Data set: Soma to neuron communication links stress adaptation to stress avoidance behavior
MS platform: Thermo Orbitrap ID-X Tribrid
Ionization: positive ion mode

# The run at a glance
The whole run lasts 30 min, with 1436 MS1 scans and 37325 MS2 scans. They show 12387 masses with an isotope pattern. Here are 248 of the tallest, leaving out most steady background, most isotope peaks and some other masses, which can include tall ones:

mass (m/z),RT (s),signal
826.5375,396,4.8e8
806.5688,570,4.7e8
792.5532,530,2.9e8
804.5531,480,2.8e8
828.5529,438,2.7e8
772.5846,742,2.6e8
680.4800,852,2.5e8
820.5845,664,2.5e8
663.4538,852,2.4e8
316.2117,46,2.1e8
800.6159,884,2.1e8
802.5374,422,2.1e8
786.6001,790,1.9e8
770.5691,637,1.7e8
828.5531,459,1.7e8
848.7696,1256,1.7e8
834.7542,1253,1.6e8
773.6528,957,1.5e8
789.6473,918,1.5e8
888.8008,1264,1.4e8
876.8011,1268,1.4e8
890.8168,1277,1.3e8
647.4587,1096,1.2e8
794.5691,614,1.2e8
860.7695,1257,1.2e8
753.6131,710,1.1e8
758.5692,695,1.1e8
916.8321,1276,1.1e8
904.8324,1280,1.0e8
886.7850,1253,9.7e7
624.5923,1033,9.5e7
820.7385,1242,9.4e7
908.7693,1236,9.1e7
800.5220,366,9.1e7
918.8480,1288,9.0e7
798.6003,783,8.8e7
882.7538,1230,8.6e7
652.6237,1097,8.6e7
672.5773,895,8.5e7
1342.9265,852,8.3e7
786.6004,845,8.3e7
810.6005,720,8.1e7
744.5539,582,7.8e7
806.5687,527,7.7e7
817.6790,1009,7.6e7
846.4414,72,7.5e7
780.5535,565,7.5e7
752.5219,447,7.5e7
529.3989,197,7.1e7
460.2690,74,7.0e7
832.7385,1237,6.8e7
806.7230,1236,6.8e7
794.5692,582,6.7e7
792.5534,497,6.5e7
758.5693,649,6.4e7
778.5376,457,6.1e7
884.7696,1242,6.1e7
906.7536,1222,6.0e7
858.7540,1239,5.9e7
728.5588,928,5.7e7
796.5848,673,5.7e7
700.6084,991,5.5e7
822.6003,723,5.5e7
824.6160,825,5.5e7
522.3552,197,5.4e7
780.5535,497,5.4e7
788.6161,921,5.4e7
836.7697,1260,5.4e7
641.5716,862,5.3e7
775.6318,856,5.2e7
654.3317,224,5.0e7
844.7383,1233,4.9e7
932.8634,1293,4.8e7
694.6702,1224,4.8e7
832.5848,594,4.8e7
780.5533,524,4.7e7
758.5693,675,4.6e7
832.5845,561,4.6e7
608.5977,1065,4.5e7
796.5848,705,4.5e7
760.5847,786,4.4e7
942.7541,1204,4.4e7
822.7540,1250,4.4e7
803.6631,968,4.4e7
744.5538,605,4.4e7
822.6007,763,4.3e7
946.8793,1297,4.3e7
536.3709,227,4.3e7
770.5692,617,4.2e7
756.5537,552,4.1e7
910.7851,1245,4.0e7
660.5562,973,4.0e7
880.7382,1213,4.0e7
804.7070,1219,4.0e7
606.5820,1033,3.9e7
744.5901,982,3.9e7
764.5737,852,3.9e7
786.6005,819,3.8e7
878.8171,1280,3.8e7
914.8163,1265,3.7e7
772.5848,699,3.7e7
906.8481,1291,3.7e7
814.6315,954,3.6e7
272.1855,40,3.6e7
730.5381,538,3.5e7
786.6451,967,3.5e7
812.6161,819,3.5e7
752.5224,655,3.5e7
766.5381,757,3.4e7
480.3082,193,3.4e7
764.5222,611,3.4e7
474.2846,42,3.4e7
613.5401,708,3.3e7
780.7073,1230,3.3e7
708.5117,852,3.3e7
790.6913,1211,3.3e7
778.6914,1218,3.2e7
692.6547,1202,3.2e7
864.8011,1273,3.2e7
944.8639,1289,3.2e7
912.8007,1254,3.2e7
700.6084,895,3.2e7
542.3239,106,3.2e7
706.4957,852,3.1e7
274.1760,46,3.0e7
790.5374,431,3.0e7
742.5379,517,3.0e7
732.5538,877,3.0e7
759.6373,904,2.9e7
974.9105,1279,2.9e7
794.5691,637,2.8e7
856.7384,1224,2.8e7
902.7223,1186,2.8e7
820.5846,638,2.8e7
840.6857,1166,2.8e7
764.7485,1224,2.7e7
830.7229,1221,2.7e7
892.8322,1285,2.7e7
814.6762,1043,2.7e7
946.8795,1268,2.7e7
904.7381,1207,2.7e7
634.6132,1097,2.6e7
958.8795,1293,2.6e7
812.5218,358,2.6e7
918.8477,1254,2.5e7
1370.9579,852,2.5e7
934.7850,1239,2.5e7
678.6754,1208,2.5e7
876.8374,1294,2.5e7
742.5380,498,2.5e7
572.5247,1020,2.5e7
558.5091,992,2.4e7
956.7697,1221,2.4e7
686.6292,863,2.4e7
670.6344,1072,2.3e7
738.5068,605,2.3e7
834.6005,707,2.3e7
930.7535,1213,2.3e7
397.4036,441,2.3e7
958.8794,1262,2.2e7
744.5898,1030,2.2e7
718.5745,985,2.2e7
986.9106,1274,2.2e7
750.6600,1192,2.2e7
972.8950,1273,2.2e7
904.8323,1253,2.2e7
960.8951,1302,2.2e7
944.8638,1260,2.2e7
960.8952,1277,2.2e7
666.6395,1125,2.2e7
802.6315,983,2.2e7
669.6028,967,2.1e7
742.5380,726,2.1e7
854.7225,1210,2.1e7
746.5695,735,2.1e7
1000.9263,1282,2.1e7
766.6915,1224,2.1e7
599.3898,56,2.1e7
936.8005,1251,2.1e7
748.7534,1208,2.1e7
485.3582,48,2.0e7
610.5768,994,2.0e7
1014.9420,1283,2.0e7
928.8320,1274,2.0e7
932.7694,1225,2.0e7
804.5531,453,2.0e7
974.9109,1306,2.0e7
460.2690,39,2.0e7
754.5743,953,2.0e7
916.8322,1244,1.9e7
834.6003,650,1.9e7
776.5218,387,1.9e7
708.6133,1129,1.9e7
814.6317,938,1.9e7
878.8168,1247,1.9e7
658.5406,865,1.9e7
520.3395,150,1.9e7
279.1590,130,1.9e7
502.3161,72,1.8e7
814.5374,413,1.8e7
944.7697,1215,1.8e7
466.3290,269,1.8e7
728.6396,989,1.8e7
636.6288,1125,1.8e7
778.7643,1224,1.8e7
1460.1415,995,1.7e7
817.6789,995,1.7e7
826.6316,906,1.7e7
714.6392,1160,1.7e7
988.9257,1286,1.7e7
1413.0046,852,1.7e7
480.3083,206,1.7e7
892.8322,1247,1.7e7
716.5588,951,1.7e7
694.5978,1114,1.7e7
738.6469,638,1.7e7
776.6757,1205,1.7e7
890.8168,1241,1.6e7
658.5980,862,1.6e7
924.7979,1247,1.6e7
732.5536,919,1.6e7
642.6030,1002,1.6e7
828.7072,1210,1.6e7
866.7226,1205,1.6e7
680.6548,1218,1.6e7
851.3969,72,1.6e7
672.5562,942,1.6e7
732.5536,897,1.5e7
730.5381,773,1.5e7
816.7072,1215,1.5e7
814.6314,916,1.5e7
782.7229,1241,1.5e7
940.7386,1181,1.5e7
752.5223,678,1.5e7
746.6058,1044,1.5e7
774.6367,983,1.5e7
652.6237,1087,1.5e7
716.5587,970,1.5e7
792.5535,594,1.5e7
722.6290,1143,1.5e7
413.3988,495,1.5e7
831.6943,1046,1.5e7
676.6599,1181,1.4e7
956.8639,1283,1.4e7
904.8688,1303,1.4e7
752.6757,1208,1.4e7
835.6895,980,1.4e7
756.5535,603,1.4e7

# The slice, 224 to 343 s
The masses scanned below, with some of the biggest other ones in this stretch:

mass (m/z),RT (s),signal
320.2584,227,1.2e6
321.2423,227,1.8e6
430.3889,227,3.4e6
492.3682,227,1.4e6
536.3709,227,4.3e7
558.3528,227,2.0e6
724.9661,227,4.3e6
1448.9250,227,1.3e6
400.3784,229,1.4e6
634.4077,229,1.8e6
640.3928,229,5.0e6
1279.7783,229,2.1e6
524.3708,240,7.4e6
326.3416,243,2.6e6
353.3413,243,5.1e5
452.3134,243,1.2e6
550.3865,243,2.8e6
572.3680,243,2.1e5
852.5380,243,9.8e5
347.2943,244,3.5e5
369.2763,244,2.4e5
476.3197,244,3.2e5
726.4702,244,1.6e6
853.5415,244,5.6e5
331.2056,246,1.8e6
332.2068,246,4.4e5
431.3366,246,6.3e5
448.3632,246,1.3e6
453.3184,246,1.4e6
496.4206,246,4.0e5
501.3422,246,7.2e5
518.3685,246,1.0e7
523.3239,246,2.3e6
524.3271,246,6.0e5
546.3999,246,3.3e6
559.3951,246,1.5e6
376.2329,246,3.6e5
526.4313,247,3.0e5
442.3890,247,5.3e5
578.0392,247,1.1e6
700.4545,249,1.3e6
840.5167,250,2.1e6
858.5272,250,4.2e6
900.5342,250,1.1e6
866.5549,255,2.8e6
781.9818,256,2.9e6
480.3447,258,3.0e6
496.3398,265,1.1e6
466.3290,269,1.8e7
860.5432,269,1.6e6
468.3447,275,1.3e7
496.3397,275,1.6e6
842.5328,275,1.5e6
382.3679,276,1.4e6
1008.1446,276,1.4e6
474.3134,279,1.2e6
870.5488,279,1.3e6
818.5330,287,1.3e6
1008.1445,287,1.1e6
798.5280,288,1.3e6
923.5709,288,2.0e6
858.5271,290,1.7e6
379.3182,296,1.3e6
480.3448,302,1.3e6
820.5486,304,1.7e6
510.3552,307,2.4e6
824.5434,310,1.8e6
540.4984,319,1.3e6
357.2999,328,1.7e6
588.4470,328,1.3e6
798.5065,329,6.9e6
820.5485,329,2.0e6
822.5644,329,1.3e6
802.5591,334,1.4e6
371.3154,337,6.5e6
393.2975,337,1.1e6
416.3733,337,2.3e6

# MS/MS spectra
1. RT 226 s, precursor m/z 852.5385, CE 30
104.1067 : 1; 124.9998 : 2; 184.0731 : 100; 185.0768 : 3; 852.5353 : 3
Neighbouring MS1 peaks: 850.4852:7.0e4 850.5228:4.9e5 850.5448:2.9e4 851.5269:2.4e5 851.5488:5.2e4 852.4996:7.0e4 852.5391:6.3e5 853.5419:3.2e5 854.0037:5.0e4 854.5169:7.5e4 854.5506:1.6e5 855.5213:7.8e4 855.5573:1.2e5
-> Ion formula probably C46H79NO11P+. Confidence 0.81. Class: Glycerophospholipids.
Peak formulas, by exact mass: 852.5353 C46H79NO11P+ precursor | 184.0731 C5H15NO4P+

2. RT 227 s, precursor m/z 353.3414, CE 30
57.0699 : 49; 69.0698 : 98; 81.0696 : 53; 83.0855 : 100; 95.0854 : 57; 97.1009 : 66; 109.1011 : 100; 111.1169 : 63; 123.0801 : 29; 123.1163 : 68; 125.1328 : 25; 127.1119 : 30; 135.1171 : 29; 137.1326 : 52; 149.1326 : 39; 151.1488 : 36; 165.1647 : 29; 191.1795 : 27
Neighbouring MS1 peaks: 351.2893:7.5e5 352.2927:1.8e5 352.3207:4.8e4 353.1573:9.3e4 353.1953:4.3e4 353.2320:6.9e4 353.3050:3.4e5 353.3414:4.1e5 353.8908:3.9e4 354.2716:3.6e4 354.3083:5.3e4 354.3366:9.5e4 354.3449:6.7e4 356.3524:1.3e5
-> C23H45O2+; most likely C23H44O2 as [M+H]+. No structure assigned. Confidence 0.87. The spectrum may be mixed.
Peak formulas, by exact mass: 191.1795 C14H23+ | 151.1488 C11H19+ | 149.1326 C11H17+ | 137.1326 C10H17+ | 135.1171 C10H15+ | 127.1119 C8H15O+ | 125.1328 C9H17+ | 123.1163 C9H15+ | 123.0801 C8H11O+ | 111.1169 C8H15+ | 109.1011 C8H13+ | 97.1009 C7H13+ | 95.0854 C7H11+ | 83.0855 C6H11+ | 81.0696 C6H9+ | 69.0698 C5H9+ | 57.0699 C4H9+

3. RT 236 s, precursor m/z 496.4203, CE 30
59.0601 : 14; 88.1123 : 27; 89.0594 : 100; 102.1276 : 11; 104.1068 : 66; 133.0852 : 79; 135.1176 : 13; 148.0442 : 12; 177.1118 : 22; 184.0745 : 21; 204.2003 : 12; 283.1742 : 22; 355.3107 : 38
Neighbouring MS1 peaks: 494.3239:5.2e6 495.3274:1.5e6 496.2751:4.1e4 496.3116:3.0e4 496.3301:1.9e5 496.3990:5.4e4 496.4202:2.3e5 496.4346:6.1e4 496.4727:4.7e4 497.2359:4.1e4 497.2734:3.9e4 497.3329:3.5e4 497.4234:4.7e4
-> Ion formula probably C26H58NO7+. This scan alone may not settle the call. Confidence 0.90. The spectrum may be mixed.
Peak formulas, by exact mass: 283.1742 C12H27O7+

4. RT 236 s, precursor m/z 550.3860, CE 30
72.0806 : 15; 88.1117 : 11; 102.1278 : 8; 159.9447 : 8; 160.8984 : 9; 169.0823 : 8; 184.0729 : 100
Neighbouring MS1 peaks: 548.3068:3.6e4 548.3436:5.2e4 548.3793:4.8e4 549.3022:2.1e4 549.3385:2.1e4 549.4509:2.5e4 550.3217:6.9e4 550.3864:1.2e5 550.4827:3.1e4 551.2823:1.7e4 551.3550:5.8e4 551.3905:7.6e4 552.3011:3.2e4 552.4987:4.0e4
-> Ion formula probably C28H57NO7P+. Confidence 0.77. The spectrum may be mixed.
Peak formulas, by exact mass: 184.0729 C5H15NO4P+ | 102.1278 C6H16N+ | 88.1117 C5H14N+ | 72.0806 C4H10N+

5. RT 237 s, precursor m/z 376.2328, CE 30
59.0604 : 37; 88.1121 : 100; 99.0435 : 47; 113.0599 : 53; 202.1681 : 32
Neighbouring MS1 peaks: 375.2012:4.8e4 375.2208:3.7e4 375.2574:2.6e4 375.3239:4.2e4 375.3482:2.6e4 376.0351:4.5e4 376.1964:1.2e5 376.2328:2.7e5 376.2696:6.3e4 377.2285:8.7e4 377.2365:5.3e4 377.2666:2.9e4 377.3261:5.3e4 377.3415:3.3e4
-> Ion formula probably C18H34NO7+. This scan alone may not settle the call. Confidence 0.86.
Peak formulas, by exact mass: 113.0599 C6H9O2+ | 99.0435 C5H7O2+ | 88.1121 C5H14N+

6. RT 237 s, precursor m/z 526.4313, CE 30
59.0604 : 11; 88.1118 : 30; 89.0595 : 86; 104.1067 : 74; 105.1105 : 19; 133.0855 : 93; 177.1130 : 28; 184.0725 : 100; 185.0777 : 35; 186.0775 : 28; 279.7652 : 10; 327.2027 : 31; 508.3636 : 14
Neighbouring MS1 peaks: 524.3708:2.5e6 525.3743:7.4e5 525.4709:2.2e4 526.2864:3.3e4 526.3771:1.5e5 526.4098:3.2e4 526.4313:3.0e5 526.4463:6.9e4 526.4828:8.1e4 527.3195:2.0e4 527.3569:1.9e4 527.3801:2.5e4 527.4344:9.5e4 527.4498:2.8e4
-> Small ions: 133.0855 C6H13O3+, 104.1067 C5H14NO+, 89.0595 C4H9O2+, 88.1118 C5H14N+, 59.0604 C2H7N2+. Possible markers: 133.0855 (polyethylene glycol unit), 104.1067 (choline), 89.0595 (polyethylene glycol unit). No formula scored well. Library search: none. The spectrum may be mixed.

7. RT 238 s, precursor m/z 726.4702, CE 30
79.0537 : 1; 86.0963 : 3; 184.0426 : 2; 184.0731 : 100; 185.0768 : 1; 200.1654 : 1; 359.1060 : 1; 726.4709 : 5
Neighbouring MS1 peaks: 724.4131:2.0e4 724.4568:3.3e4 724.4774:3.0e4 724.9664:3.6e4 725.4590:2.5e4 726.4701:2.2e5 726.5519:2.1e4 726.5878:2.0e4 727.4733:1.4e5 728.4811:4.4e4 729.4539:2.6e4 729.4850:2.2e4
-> Ion formula probably C39H69NO9P+. This ion alone may not settle the call. Confidence 0.53.
Peak formulas, by exact mass: 726.4709 C39H69NO9P+ precursor | 184.0731 C5H15NO4P+

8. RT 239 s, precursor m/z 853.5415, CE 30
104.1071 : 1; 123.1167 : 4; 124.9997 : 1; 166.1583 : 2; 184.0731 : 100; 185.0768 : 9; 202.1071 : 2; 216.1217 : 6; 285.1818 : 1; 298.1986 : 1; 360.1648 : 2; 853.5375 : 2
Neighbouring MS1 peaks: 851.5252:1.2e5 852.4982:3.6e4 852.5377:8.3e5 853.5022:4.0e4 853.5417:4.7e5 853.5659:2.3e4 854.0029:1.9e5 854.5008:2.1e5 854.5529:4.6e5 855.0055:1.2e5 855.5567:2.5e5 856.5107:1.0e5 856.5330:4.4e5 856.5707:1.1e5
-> Ion formula probably C46H79NO11P+. Confidence 0.79. Class: Glycerophospholipids. The selected precursor is its M+1 isotope peak.

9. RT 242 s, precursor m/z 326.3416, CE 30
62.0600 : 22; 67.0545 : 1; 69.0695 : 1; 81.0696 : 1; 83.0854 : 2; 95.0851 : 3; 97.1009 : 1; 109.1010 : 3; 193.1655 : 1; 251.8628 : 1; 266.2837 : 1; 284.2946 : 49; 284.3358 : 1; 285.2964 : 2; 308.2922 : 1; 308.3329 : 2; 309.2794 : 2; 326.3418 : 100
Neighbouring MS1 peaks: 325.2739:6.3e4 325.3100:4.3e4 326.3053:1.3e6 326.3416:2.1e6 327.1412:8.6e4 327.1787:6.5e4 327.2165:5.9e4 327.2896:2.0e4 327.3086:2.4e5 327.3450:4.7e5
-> C21H44NO+; most likely C21H43NO as [M+H]+. No structure assigned. Confidence 0.82.
Peak formulas, by exact mass: 326.3418 C21H44NO+ precursor | 284.2946 C18H38NO+ loss of C3H6 | 109.1010 C8H13+ | 95.0851 C7H11+ | 62.0600 C2H8NO+
Possible structures for C21H43NO [M+H]+ (probability): N-propan-2-yloctadecanamide, CCCCCCCCCCCCCCCCCC(=O)NC(C)C (0.21) | not listed (0.79)

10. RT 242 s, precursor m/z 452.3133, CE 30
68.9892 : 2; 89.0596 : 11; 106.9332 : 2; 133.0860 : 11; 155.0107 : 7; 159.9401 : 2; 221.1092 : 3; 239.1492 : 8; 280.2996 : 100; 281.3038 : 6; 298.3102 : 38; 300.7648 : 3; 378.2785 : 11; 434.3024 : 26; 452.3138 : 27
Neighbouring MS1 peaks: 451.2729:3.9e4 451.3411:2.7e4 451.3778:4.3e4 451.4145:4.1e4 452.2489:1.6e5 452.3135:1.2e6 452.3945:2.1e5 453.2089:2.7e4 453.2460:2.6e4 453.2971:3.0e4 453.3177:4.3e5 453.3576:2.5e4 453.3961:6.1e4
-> [M+H]+ of LPE O-17:1, C22H46NO6P. Confidence 0.92.
Peak formulas, by exact mass: 452.3138 C22H47NO6P+ precursor | 434.3024 C22H45NO5P+ loss of H2O | 298.3102 C19H40NO+ | 280.2996 C19H38N+ | 155.0107 C3H8O5P+

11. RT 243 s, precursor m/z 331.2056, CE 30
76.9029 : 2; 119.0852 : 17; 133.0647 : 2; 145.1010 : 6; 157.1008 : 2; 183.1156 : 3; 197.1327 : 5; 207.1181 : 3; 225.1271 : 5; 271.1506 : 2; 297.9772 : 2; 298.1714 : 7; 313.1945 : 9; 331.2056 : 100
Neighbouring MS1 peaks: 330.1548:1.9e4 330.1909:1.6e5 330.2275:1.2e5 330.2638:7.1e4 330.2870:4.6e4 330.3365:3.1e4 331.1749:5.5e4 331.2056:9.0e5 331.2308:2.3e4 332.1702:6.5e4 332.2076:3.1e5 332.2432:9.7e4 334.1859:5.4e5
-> The ion is C24H27O+. Confidence 0.98. Class: Benzene and substituted derivatives.
Peak formulas, by exact mass: 331.2056 C24H27O+ precursor | 313.1945 C24H25+ loss of H2O | 298.1714 C23H22+• | 225.1271 C16H17O+ | 197.1327 C15H17+ | 183.1156 C14H15+ | 157.1008 C12H13+ | 145.1010 C11H13+ | 133.0647 C9H9O+ | 119.0852 C9H11+

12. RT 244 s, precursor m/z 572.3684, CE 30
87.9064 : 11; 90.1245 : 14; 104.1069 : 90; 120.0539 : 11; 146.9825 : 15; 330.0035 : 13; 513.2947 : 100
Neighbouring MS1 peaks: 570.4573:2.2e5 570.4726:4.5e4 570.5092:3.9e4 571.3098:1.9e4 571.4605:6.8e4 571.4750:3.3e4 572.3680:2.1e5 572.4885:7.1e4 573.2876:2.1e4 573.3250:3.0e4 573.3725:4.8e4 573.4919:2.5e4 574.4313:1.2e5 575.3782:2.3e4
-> C28H56NNaO7P+; most likely C28H56NO7P as [M+Na]+. No structure assigned. Confidence 0.94. Class: Glycerophospholipids.
Peak formulas, by exact mass: 513.2947 C25H47NaO7P+ loss of C3H9N | 104.1069 C5H14NO+

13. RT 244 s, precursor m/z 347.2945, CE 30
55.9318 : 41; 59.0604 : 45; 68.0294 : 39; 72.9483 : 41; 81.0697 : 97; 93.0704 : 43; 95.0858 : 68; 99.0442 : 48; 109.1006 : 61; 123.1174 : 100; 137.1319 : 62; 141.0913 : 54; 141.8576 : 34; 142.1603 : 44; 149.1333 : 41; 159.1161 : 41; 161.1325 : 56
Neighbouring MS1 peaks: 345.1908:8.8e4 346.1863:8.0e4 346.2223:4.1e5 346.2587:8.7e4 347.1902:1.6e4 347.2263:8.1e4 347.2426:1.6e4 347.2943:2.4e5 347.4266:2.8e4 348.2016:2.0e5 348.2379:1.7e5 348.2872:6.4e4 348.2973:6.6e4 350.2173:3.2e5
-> Ion formula probably C23H39O2+. Confidence 0.67.
Peak formulas, by exact mass: 161.1325 C12H17+ | 159.1161 C12H15+ | 141.0913 C8H13O2+ | 137.1319 C10H17+ | 123.1174 C9H15+ | 109.1006 C8H13+ | 99.0442 C5H7O2+ | 95.0858 C7H11+ | 93.0704 C7H9+ | 81.0697 C6H9+
Possible structures for C23H38O2 [M+H]+ (probability): CCC1(C(=O)OC)CCC2C3CCC4CCCCC4(C)C3CCC21C (0.11) | CC(=O)OC1CCC2(C)C3CCC4(C)CCCC4C3CCC2C1(C)C (0.07) | CC1(C)OCC2(CC34CCC5C(C)(C)CCCC5(C)C3CCC2C4)O1 (0.03) | not listed (0.79)

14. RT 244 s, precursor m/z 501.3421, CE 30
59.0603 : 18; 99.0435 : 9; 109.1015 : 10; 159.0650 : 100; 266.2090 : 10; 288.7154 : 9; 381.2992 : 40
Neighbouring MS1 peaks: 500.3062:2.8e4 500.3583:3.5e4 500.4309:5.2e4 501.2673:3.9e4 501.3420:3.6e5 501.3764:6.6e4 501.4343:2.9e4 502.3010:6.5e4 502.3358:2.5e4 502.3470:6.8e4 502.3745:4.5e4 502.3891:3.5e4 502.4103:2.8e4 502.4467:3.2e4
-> Tentatively 2,3-diacetyloxypropyl 9-acetyloxyoctadecanoate, CCCCCCCCCC(CCCCCCCC(=O)OCC(COC(C)=O)OC(C)=O)OC(C)=O or a related isomer (C27H48O8, [M+H]+). Confidence 0.52.
Peak formulas, by exact mass: 381.2992 C23H41O4+ | 159.0650 C7H11O4+ | 109.1015 C8H13+ | 99.0435 C5H7O2+

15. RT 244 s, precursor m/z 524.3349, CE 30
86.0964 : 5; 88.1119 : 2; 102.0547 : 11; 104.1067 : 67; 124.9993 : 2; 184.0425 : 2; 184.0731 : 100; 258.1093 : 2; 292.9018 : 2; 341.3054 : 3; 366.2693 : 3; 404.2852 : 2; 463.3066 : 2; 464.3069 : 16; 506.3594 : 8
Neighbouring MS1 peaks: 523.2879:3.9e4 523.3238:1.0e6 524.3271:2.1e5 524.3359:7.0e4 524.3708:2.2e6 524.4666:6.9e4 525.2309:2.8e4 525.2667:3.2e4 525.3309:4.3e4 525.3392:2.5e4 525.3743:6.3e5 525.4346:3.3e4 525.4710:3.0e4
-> C25H51NO8P+; most likely C25H50NO8P as [M+H]+. No structure assigned. Confidence 0.95. Class: Glycerophospholipids. The spectrum may be mixed.
Peak formulas, by exact mass: 184.0731 C5H15NO4P+ | 104.1067 C5H14NO+ | 102.0547 C4H8NO2+ | 86.0964 C5H12N+

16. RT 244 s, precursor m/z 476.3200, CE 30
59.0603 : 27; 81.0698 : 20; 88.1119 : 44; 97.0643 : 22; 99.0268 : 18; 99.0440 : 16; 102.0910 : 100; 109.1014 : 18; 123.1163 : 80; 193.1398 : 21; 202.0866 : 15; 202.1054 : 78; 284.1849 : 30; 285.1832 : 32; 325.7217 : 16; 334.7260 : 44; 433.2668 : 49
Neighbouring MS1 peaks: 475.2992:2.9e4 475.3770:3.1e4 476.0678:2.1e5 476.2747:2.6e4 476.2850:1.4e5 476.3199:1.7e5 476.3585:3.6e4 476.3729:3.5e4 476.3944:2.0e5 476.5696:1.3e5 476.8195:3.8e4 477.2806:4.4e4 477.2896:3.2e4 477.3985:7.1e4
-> Small ions: 123.1163 C9H15+, 109.1014 C8H13+, 102.0910 C5H12NO+, 99.0440 C5H7O2+, 97.0643 C6H9O+, 88.1119 C5H14N+, 81.0698 C6H9+, 59.0603 C2H7N2+. No formula scored well. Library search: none. The spectrum may be mixed.

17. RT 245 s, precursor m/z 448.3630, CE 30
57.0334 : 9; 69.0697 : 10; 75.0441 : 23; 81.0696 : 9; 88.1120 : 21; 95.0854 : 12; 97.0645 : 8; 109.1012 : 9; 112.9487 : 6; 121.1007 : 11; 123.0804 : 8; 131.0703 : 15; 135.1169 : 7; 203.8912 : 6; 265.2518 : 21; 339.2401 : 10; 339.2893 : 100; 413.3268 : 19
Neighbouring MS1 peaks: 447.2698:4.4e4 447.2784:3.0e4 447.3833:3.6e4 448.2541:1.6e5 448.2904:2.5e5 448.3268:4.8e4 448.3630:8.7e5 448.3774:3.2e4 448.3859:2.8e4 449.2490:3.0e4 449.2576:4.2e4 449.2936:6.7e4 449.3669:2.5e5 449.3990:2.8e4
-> The ion is C24H50NO6+. Confidence 1.00. Class: Glycerolipids.
Peak formulas, by exact mass: 339.2893 C21H39O3+ | 135.1169 C10H15+ | 131.0703 C6H11O3+ | 123.0804 C8H11O+ | 121.1007 C9H13+ | 109.1012 C8H13+ | 97.0645 C6H9O+ | 95.0854 C7H11+ | 81.0696 C6H9+ | 75.0441 C3H7O2+ | 69.0697 C5H9+ | 57.0334 C3H5O+

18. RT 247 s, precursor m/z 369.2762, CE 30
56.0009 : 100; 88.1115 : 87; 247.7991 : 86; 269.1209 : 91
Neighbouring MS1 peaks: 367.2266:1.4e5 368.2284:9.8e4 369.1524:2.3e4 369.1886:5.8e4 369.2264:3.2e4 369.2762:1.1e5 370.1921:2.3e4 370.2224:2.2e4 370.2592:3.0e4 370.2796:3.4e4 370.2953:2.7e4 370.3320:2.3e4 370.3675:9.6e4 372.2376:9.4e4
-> The ion is C23H38NaO2+. This ion alone may not settle the call. Some main peaks are unassigned, so the spectrum may be mixed. The spectrum may be mixed.

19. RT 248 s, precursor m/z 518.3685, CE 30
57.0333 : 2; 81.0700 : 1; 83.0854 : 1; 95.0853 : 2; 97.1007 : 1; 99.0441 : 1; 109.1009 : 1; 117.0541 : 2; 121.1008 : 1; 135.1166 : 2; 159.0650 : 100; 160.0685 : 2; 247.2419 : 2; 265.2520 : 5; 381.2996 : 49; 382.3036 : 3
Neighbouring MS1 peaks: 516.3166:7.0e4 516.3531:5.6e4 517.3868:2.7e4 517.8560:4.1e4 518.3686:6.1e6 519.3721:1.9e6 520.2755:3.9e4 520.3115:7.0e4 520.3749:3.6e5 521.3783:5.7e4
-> Comes out with scan 14, and the two masses fit one molecule, C27H48O8, as [M+H]+ there and [M+NH4]+ here. So this ion is probably C27H52NO8+.
Peak formulas, by exact mass: 381.2996 C23H41O4+ | 265.2520 C18H33O+ | 159.0650 C7H11O4+

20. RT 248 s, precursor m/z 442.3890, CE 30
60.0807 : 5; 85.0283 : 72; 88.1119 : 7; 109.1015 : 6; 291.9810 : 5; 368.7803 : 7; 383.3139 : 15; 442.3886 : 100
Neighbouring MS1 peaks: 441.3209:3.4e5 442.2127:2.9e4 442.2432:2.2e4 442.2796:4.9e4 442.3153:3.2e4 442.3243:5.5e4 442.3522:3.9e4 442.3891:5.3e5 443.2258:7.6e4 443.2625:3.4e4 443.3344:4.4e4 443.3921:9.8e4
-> CAR 19:0, C26H51NO4, [M+H]+; acylcarnitine by its class-specific fragments.
Peak formulas, by exact mass: 442.3886 C26H52NO4+ precursor | 383.3139 C23H43O4+ loss of C3H9N | 109.1015 C8H13+ | 88.1119 C5H14N+ | 85.0283 C4H5O2+ | 60.0807 C3H10N+

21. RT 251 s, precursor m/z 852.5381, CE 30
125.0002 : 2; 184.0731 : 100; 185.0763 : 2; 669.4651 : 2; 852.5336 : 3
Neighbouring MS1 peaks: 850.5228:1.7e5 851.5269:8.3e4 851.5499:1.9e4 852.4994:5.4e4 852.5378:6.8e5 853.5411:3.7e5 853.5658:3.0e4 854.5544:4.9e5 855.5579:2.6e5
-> Ion formula probably C46H79NO11P+. Confidence 0.81.
Peak formulas, by exact mass: 852.5336 C46H79NO11P+ precursor | 184.0731 C5H15NO4P+

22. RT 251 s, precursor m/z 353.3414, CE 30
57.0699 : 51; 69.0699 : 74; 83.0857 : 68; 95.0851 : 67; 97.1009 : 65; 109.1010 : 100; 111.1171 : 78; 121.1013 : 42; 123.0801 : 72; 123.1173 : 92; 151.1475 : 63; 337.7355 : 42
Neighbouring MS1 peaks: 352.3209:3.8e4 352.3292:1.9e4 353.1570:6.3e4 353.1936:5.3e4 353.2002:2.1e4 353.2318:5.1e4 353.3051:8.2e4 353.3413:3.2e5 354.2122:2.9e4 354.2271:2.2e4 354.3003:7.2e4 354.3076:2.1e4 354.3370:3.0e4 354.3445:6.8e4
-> C23H45O2+; most likely C23H44O2 as [M+H]+. No structure assigned. Confidence 0.83.
Peak formulas, by exact mass: 151.1475 C11H19+ | 123.1173 C9H15+ | 123.0801 C8H11O+ | 121.1013 C9H13+ | 111.1171 C8H15+ | 109.1010 C8H13+ | 97.1009 C7H13+ | 95.0851 C7H11+ | 83.0857 C6H11+ | 69.0699 C5H9+ | 57.0699 C4H9+

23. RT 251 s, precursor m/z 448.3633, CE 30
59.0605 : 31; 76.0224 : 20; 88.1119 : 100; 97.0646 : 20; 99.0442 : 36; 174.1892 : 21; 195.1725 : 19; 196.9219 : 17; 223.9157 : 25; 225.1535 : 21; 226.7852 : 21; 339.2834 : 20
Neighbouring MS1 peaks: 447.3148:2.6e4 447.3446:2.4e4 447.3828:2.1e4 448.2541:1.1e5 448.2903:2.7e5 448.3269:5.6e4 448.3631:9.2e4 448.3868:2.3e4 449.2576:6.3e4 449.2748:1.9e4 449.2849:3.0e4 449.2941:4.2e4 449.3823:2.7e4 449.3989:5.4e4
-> Ion formula probably C24H50NO6+. This scan alone may not settle the call. Some main peaks are unassigned, so the spectrum may be mixed. The spectrum may be mixed.

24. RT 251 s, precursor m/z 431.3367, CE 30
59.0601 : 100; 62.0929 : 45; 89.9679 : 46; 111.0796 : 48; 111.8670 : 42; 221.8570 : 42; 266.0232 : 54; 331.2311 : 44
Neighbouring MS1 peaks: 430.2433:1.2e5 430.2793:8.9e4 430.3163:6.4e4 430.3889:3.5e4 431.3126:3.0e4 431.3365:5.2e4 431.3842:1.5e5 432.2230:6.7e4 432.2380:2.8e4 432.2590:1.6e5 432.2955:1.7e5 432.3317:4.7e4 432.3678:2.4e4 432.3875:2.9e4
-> Appears at about the same time as scan 17, and together they fit one molecule, C24H46O6, as [M+NH4]+ there and [M+H]+ here. The ion is then C24H47O6+.

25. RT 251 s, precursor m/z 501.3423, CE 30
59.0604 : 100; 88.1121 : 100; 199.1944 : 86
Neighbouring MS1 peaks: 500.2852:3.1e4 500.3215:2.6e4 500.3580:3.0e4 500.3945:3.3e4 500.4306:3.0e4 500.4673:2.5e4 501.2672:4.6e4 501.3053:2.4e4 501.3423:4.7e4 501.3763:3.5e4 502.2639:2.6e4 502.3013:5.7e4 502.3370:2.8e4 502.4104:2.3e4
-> The ion is C27H49O8+. This scan alone may not settle the call. The spectrum may be mixed.

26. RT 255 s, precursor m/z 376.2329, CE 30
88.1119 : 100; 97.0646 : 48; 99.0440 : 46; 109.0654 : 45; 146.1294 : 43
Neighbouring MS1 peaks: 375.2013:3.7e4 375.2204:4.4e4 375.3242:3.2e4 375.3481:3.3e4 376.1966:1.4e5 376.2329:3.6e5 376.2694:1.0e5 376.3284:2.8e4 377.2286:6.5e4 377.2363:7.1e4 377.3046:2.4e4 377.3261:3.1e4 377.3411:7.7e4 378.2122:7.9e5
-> The ion is C18H34NO7+. Confidence 0.90.
Peak formulas, by exact mass: 109.0654 C7H9O+ | 99.0440 C5H7O2+ | 97.0646 C6H9O+ | 88.1119 C5H14N+

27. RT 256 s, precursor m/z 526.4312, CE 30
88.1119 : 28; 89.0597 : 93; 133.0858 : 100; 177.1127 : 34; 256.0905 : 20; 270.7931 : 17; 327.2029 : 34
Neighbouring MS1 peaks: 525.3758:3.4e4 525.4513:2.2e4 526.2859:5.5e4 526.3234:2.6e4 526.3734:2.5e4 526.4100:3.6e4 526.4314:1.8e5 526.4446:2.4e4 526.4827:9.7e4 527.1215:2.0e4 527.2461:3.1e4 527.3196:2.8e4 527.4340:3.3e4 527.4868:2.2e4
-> The ion is C27H60NO8+. Confidence 0.99. Class: Organooxygen compounds.

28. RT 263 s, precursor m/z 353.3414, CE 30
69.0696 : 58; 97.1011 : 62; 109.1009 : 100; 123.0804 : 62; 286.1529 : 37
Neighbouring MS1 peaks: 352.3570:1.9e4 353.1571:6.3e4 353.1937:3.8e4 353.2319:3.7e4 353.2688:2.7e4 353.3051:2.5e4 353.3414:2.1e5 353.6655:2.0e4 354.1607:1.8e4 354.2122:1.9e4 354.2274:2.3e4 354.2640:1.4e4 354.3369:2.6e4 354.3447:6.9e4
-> Ion formula probably C23H45O2+. Confidence 0.66.
Peak formulas, by exact mass: 123.0804 C8H11O+ | 109.1009 C8H13+ | 97.1011 C7H13+ | 69.0696 C5H9+
Possible structures for C23H44O2 [M+H]+ (probability): C=CCCCCCOC(=O)CCCCCCCCCCCCCCC (in silico) (0.07) | [(Z)-octadec-9-enyl] 3-methylbutanoate, CCCCCCCCC=CCCCCCCCCOC(=O)CC(C)C (0.03) | not listed (0.90)

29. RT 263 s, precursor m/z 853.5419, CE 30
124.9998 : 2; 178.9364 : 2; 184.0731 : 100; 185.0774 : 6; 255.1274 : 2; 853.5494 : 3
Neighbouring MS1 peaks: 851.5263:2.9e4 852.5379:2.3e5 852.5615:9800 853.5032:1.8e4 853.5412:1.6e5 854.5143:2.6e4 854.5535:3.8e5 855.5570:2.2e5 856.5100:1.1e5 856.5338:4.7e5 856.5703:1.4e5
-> Ion formula probably C46H79NO11P+. Confidence 0.79. Class: Glycerophospholipids. The selected precursor is its M+1 isotope peak.

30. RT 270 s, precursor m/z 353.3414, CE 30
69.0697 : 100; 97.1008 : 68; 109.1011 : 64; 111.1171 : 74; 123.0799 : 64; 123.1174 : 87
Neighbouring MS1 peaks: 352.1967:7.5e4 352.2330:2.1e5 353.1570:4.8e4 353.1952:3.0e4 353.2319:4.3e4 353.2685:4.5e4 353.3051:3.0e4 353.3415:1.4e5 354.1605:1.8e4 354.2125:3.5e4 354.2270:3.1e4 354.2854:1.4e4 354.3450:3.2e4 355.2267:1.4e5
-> The ion is C23H45O2+. Confidence 0.98.
Peak formulas, by exact mass: 123.1174 C9H15+ | 123.0799 C8H11O+ | 111.1171 C8H15+ | 109.1011 C8H13+ | 97.1008 C7H13+ | 69.0697 C5H9+

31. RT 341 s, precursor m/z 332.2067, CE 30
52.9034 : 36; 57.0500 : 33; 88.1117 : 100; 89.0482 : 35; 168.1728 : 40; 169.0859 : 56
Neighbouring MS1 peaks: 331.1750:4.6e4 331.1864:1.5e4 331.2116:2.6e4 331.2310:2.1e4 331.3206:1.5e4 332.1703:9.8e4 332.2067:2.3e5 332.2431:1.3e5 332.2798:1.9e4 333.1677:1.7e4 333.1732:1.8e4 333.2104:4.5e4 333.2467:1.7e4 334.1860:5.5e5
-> Ion formula probably C16H30NO6+. This scan alone may not settle the call. Confidence 0.88. The spectrum may be mixed.
Peak formulas, by exact mass: 169.0859 C9H13O3+ | 88.1117 C5H14N+

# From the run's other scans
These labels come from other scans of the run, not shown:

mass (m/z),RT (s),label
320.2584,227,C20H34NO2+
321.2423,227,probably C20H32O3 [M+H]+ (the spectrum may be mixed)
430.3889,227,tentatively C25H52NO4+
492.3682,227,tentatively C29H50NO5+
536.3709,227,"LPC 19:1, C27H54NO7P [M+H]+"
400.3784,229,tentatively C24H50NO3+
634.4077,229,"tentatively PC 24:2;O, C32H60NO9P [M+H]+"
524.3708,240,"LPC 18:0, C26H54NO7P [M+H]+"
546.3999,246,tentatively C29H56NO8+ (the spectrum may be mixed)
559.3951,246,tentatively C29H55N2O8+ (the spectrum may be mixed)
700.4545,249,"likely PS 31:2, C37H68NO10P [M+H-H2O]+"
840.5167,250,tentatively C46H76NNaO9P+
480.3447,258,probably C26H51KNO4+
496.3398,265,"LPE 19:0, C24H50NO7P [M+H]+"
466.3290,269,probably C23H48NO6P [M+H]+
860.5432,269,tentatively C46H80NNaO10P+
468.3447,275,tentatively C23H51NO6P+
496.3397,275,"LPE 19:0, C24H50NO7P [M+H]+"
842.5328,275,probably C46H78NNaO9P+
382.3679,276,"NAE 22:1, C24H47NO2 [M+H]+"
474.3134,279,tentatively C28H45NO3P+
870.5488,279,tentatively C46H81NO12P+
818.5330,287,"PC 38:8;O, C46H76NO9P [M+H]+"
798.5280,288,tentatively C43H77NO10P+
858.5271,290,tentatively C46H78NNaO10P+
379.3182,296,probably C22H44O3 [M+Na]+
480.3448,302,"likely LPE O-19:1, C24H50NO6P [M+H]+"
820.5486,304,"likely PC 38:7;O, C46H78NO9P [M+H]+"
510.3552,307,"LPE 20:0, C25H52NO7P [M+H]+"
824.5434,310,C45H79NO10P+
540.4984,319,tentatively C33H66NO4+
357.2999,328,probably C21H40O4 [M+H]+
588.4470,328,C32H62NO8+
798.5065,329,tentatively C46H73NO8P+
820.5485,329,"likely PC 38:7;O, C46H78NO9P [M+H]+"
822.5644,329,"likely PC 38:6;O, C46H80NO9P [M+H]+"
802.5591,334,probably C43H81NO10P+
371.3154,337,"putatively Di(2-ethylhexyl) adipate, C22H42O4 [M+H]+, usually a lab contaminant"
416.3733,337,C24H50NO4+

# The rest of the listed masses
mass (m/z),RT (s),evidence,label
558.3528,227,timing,probably [M+Na]+ of the molecule that gives 536.3709 (LPC 19:1)
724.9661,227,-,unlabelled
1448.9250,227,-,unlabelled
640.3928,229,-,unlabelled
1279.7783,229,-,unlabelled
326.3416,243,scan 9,probably C21H43NO [M+H]+
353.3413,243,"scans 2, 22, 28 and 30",probably C23H44O2 [M+H]+ (the spectrum may be mixed)
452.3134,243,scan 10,"LPE O-17:1, C22H46NO6P [M+H]+"
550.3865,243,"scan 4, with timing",probably [M+H]+ of the molecule that gives 572.3680 (C28H56NO7P)
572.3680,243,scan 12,probably C28H56NO7P [M+Na]+
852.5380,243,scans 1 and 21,tentatively C46H79NO11P+
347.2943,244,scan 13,tentatively C23H39O2+
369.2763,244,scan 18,probably C23H38NaO2+ (the spectrum may be mixed)
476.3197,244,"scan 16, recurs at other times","unlabelled (perhaps background, or a peak's tail)"
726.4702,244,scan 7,tentatively C39H69NO9P+
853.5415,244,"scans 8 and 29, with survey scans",probably an isotope peak of 852.5380
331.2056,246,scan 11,C24H27O+
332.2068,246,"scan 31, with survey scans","probably an isotope peak of 331.2056, and not the ion that its scan alone suggests"
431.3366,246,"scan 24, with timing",probably [M+H]+ of the molecule that gives 448.3632 (C24H46O6)
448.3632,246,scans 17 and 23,"C24H50NO6+, which with 431.3366 and 453.3184 fits [M+NH4]+ of C24H46O6"
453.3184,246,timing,probably [M+Na]+ of the molecule that gives 448.3632 (C24H46O6)
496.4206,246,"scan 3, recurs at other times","tentatively C26H58NO7+ (the spectrum may be mixed) (perhaps background, or a peak's tail)"
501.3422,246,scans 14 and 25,"tentatively 2,3-diacetyloxypropyl 9-acetyloxyoctadecanoate or an isomer, C27H48O8 [M+H]+"
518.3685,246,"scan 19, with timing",probably [M+NH4]+ of the molecule that gives 501.3422 (C27H48O8)
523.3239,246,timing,probably [M+Na]+ of the molecule that gives 501.3422 (C27H48O8)
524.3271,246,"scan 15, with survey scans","probably an isotope peak of 523.3239, and not the ion that its scan alone suggests"
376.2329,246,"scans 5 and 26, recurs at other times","tentatively C18H34NO7+ (perhaps background, or a peak's tail)"
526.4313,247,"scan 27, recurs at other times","C27H60NO8+ (perhaps background, or a peak's tail)"
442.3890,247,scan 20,"CAR 19:0, C26H51NO4 [M+H]+"
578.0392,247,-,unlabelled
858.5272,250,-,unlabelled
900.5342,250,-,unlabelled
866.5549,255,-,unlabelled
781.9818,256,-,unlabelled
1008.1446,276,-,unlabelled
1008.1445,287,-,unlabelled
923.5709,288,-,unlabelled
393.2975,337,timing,"probably [M+Na]+ of the molecule that gives 371.3154 (putatively Di(2-ethylhexyl) adipate), usually a lab contaminant"

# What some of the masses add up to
- At 227 s, 2 masses probably come from one molecule, LPC 19:1 (C27H54NO7P): 536.3709 [M+H]+ and 558.3528 [M+Na]+.
- At 243 s, 2 masses probably come from one molecule, C28H56NO7P: 572.3680 [M+Na]+ and 550.3865 [M+H]+.
- At 246 s, 3 masses probably come from one molecule, tentatively 2,3-diacetyloxypropyl 9-acetyloxyoctadecanoate or an isomer (C27H48O8): 501.3422 [M+H]+, 523.3239 [M+Na]+ and 518.3685 [M+NH4]+.
- At 246 s, 3 masses probably come from one molecule, C24H46O6: 448.3632 [M+NH4]+, 431.3366 [M+H]+ and 453.3184 [M+Na]+.
- At 337 s, 2 masses probably come from one molecule, putatively Di(2-ethylhexyl) adipate (C22H42O4), usually a lab contaminant: 371.3154 [M+H]+ and 393.2975 [M+Na]+.